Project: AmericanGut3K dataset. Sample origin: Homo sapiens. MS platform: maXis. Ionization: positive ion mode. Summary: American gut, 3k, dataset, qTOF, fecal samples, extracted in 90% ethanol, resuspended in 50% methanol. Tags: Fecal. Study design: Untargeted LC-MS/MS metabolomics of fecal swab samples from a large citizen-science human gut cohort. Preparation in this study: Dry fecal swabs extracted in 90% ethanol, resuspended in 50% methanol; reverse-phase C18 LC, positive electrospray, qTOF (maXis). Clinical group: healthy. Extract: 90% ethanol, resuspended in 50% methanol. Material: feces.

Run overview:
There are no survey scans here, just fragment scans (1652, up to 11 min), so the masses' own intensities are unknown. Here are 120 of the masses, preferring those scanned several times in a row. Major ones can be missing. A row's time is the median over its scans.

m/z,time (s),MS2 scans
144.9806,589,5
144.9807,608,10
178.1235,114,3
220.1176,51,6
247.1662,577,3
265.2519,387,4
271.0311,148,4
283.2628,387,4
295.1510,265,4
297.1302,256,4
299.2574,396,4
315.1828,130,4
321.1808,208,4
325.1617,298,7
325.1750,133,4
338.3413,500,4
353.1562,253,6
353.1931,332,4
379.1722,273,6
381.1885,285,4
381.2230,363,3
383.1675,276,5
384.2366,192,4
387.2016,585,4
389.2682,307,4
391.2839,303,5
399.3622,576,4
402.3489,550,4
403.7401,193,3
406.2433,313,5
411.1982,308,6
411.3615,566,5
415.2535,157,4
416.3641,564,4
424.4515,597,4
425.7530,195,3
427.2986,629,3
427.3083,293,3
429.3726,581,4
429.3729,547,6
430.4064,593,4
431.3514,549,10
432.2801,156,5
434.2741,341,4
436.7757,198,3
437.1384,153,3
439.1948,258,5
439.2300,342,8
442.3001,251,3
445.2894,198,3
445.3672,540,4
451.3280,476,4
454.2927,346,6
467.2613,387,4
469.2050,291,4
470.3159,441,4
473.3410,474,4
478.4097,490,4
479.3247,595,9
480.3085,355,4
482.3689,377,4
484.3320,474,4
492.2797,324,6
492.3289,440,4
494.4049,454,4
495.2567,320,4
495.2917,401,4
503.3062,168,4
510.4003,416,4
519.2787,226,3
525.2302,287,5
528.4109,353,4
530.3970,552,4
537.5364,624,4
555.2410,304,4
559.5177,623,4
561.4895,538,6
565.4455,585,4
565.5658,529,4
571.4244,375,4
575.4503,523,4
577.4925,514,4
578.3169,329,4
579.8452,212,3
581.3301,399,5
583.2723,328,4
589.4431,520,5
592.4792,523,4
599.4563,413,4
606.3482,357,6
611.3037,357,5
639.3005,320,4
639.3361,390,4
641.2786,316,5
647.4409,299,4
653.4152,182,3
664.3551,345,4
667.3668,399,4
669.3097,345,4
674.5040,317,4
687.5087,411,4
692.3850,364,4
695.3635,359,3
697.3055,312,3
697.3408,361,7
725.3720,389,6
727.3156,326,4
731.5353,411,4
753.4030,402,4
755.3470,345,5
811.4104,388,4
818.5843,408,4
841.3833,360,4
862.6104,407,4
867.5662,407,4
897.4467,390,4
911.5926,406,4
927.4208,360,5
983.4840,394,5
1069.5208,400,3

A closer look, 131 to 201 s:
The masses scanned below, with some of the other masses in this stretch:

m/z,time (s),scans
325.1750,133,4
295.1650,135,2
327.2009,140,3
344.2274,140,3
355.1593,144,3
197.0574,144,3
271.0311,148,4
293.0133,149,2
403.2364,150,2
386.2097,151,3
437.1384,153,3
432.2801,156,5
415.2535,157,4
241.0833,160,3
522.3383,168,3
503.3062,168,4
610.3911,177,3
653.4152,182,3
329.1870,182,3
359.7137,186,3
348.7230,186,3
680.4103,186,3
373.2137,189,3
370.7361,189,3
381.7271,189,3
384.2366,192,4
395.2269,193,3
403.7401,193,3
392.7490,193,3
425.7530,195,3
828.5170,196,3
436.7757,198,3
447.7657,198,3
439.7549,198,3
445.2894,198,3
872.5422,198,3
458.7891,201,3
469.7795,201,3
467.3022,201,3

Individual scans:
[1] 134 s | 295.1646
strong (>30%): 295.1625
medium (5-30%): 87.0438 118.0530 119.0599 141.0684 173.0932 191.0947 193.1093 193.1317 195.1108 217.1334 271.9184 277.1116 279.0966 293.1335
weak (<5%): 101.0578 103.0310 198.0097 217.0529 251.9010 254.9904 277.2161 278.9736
Best ion formula, uncertain: C15H23N2O4+. This scan alone may not settle the call.

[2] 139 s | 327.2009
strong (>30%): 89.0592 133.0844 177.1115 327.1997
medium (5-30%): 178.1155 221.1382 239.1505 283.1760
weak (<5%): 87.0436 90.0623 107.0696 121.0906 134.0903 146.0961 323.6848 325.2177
The ion is C14H31O8+. This scan alone may not settle the call.

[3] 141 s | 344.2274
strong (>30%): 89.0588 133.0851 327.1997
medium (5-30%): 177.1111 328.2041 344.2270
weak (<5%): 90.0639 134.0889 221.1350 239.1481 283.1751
heptaethylene glycol, OCCOCCOCCOCCOCCOCCOCCO; C14H30O8, [M+NH4]+. No standard was run. Likely class: Organooxygen compounds.
Ranked candidates for C14H30O8 [M+NH4]+: 97% heptaethylene glycol, OCCOCCOCCOCCOCCOCCOCCO | 3% other
Annotated peaks: m/z 344.2270 C14H34NO8+ precursor | m/z 327.1997 C14H31O8+ (loss of NH3) | m/z 177.1111 C8H17O4+ (piece *CCOCCOCCOCCO) | m/z 133.0851 C6H13O3+ (piece *CCOCCOCCO) | m/z 89.0588 C4H9O2+ (piece *CCOCCO)

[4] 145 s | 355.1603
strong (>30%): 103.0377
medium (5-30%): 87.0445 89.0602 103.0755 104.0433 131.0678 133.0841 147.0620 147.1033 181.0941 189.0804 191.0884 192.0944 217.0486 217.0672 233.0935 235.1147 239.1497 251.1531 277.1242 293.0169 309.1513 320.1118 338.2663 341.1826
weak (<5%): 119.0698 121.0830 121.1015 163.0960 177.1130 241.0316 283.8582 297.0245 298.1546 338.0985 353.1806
Ion C14H27O10+, likely [M+H]+ of C14H26O10; structure open.
Ranked candidates for C14H26O10 [M+H]+: 37% O=C(O)OCCCOCCOCCOCCOCCCOC(=O)O | 7% COCCOCCOCC(=O)OOC(=O)COCCOCCOC | 56% other
Annotated peaks: m/z 239.1497 C10H23O6+ (loss of C4H4O4) | m/z 163.0960 C7H15O4+ (loss of C7H12O6) | m/z 121.1015 C9H13+ | m/z 119.0698 C5H11O3+ | m/z 103.0755 C5H11O2+ | m/z 103.0377 C4H7O3+ | m/z 89.0602 C4H9O2+ | m/z 87.0445 C4H7O2+

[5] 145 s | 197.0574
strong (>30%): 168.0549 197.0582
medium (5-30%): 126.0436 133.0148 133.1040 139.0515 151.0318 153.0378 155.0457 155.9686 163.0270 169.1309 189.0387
Best ion formula, uncertain: C11H10NaO2+. Another ion of the same compound would help confirm this.
Annotated peaks: m/z 197.0582 C11H10NaO2+ precursor | m/z 168.0549 C10H9NaO+• | m/z 155.0457 C9H8NaO+ (loss of C2H2O)

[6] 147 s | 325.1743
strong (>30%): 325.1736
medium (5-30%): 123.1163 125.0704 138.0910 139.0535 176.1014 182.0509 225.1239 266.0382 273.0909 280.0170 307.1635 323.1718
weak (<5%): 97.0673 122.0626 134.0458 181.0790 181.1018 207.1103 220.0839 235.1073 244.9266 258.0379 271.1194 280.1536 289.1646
Best ion formula, uncertain: C14H26N2NaO5+. Another ion of the same compound would help confirm this.

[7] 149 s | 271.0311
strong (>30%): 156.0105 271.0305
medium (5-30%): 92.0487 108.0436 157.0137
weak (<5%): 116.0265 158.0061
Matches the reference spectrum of sulfamethizole. Formula C9H10N4O2S2, ion [M+H]+, structure Cc1nnc(NS(=O)(=O)c2ccc(N)cc2)s1. (Benzenoids / Benzene and substituted derivatives).
Annotated peaks: m/z 271.0305 C9H11N4O2S2+ precursor | m/z 156.0105 C6H6NO2S+ (piece *S(=O)(=O)c1ccc(N)cc1) | m/z 116.0265 C3H6N3S+ (loss of C6H5NO2S) | m/z 108.0436 C6H6NO+ (loss of C3H5N3OS2) | m/z 92.0487 C6H6N+ (piece *c1ccc(N)cc1)

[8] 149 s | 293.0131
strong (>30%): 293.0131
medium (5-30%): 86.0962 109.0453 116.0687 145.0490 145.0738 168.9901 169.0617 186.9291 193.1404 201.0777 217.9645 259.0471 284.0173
Elutes with scan 7, and together they fit one molecule, C9H10N4O2S2, as [M+H]+ there and [M+Na]+ here. The ion is then C9H10N4NaO2S2+.

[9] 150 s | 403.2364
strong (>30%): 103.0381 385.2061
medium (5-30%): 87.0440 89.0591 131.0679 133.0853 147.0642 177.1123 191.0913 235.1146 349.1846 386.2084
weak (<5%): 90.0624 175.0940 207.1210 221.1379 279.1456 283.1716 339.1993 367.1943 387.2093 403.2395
Likely magnesium adduct ion: MgC14H36N4O6Na+.

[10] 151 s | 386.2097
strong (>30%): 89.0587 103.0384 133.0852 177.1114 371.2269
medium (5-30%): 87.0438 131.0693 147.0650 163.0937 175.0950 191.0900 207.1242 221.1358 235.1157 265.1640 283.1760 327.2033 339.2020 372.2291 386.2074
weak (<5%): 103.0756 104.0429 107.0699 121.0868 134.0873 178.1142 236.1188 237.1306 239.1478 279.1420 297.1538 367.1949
Likely magnesium adduct ion: MgC13H34N2O9+.

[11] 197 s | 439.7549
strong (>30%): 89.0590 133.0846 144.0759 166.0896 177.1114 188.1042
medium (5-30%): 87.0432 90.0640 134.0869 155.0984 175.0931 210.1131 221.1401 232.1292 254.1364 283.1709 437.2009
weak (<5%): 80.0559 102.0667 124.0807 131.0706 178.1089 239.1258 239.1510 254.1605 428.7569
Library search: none. Formula: undetermined. Small ions: 144.0759 C5H10N3O2+, 89.0590 C4H9O2+, 87.0432 C4H7O2+.

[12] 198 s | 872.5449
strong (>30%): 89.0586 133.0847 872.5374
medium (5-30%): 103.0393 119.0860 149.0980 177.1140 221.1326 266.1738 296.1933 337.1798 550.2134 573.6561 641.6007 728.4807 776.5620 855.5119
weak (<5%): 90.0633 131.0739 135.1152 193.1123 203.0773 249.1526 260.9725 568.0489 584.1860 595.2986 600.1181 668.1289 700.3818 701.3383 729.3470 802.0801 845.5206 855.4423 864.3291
Likely OCCOCCOCCOCCOCCOCCOCCOCCOCCOCCOCCOCCOCCOCCOCCOCCOCCOCCOCCO (C38H78O20, [M+NH4]+). Likely class: Organooxygen compounds.
Ranked candidates for C38H78O20 [M+NH4]+: 72% OCCOCCOCCOCCOCCOCCOCCOCCOCCOCCOCCOCCOCCOCCOCCOCCOCCOCCOCCO | 28% other
Annotated peaks: m/z 872.5374 C38H82NO20+ precursor | m/z 855.5119 C38H79O20+ (loss of NH3) | m/z 728.4807 C35H70NO14+ | m/z 701.3383 C27H57O20+ (loss of C11H25N) | m/z 337.1798 C22H25O3+ | m/z 266.1738 C15H24NO3+ | m/z 221.1326 C17H17+ | m/z 177.1140 C11H15NO+• | m/z 133.0847 C6H13O3+ (piece *CCOCCOCCO) | m/z 119.0860 C9H11+ | m/z 103.0393 C4H7O3+ | m/z 89.0586 C4H9O2+ (piece *CCOCCO)

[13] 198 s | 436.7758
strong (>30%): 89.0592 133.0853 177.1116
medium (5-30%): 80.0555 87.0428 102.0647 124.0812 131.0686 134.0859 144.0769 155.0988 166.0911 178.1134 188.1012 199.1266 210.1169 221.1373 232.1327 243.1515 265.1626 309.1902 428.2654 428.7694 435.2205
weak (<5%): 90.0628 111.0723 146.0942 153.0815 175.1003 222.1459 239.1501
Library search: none. Formula: undetermined. Small ions: 89.0592 C4H9O2+, 87.0428 C4H7O2+.

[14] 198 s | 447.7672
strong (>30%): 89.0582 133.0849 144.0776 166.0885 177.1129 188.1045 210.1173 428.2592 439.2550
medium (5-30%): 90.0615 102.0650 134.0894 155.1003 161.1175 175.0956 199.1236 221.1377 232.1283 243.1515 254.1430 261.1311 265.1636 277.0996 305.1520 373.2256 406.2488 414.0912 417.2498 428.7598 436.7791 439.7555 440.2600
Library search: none. Formula: undetermined. Small ions: 161.1175 C8H17O3+, 102.0650 C3H8N3O+.

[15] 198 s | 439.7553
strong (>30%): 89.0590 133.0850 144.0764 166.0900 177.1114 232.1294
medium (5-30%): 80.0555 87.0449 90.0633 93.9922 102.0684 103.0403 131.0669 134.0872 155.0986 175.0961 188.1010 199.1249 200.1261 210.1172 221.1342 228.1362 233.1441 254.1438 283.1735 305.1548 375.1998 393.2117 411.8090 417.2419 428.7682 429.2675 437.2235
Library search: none. Formula: undetermined. Small ions: 89.0590 C4H9O2+, 87.0449 C4H7O2+.

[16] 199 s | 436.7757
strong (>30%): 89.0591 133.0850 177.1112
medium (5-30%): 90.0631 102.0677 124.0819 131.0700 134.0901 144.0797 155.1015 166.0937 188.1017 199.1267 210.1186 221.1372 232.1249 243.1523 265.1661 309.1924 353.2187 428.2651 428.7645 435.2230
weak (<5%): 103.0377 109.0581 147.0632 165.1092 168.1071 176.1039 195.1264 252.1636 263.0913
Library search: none. Formula: undetermined. Small ions: 144.0797 C10H10N+, 89.0591 C4H9O2+.

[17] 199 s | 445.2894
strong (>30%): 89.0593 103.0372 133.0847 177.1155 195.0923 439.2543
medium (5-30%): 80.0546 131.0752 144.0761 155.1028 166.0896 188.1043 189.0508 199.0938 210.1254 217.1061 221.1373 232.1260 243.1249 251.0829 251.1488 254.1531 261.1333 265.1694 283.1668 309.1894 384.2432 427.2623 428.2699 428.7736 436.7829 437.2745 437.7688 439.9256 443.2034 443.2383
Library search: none. Formula: undetermined. Small ions: 144.0761 C5H10N3O2+, 89.0593 C4H9O2+.

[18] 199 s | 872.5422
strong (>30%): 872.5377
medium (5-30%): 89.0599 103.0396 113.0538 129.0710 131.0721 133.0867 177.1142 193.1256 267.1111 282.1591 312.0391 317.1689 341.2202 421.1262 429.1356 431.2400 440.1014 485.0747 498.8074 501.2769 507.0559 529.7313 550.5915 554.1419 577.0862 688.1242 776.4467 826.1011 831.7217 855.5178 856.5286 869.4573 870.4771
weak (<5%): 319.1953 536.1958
Best ion formula, uncertain: C38H82NO20+.

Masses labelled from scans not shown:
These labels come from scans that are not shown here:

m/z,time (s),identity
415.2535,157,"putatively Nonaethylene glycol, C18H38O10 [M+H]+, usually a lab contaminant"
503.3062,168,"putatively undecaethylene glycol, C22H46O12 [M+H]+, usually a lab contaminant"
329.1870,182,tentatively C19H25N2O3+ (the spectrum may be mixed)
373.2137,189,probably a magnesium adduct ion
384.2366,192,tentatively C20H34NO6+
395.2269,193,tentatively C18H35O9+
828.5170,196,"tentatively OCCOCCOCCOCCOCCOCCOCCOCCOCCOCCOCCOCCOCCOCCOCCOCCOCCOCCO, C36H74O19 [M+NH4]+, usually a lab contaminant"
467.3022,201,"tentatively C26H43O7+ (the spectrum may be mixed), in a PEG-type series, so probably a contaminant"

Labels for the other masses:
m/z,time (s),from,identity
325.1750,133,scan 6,tentatively C14H26N2NaO5+
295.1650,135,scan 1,tentatively C15H23N2O4+
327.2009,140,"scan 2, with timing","probably [M+H]+ of the molecule that gives 344.2274 (heptaethylene glycol), usually a lab contaminant"
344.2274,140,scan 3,"heptaethylene glycol, C14H30O8 [M+NH4]+, usually a lab contaminant"
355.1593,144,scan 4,probably C14H26O10 [M+H]+
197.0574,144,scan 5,"tentatively C11H10NaO2+, in a PEG-type series, so probably a contaminant"
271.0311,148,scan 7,"putatively sulfamethizole, C9H10N4O2S2 [M+H]+, often an added standard"
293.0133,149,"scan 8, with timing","probably [M+Na]+ of the molecule that gives 271.0311 (putatively sulfamethizole), often an added standard"
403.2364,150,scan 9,probably a magnesium adduct ion
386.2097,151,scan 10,"probably a magnesium adduct ion, in a PEG-type series, so probably a contaminant"
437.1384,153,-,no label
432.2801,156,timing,"probably [M+NH4]+ of the molecule that gives 415.2535 (putatively Nonaethylene glycol), usually a lab contaminant"
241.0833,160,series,"likely an ethoxylated polymer, one of a series 44.026 Da apart in neutral mass"
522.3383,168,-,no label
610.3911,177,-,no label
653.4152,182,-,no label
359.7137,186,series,"likely an ethoxylated polymer, one of a series 44.026 Da apart in neutral mass"
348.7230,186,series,"likely an ethoxylated polymer, one of a series 44.026 Da apart in neutral mass"
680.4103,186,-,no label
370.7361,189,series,"likely an ethoxylated polymer, one of a series 44.026 Da apart in neutral mass"
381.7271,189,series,"likely an ethoxylated polymer, one of a series 44.026 Da apart in neutral mass"
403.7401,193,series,"likely an ethoxylated polymer, one of a series 44.026 Da apart in neutral mass"
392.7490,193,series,"likely an ethoxylated polymer, one of a series 44.026 Da apart in neutral mass"
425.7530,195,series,"likely an ethoxylated polymer, one of a series 44.026 Da apart in neutral mass"
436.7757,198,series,"likely an ethoxylated polymer, one of a series 44.026 Da apart in neutral mass"
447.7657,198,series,"likely an ethoxylated polymer, one of a series 44.026 Da apart in neutral mass"
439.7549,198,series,"likely an ethoxylated polymer, one of a series 44.026 Da apart in neutral mass"
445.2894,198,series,"likely an ethoxylated polymer, one of a series 44.026 Da apart in neutral mass"
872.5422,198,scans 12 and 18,"likely OCCOCCOCCOCCOCCOCCOCCOCCOCCOCCOCCOCCOCCOCCOCCOCCOCCOCCOCCO, C38H78O20 [M+NH4]+, usually a lab contaminant"
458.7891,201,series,"likely an ethoxylated polymer, one of a series 44.026 Da apart in neutral mass"
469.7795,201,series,"likely an ethoxylated polymer, one of a series 44.026 Da apart in neutral mass"

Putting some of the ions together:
- At 140 s, 2 masses probably come from one molecule, heptaethylene glycol (C14H30O8), usually a lab contaminant: 344.2274 [M+NH4]+ and 327.2009 [M+H]+.
- At 148 s, 2 masses probably come from one molecule, putatively sulfamethizole (C9H10N4O2S2), often an added standard: 271.0311 [M+H]+ and 293.0133 [M+Na]+.
- At 157 s, 2 masses probably come from one molecule, putatively Nonaethylene glycol (C18H38O10), usually a lab contaminant: 415.2535 [M+H]+ and 432.2801 [M+NH4]+.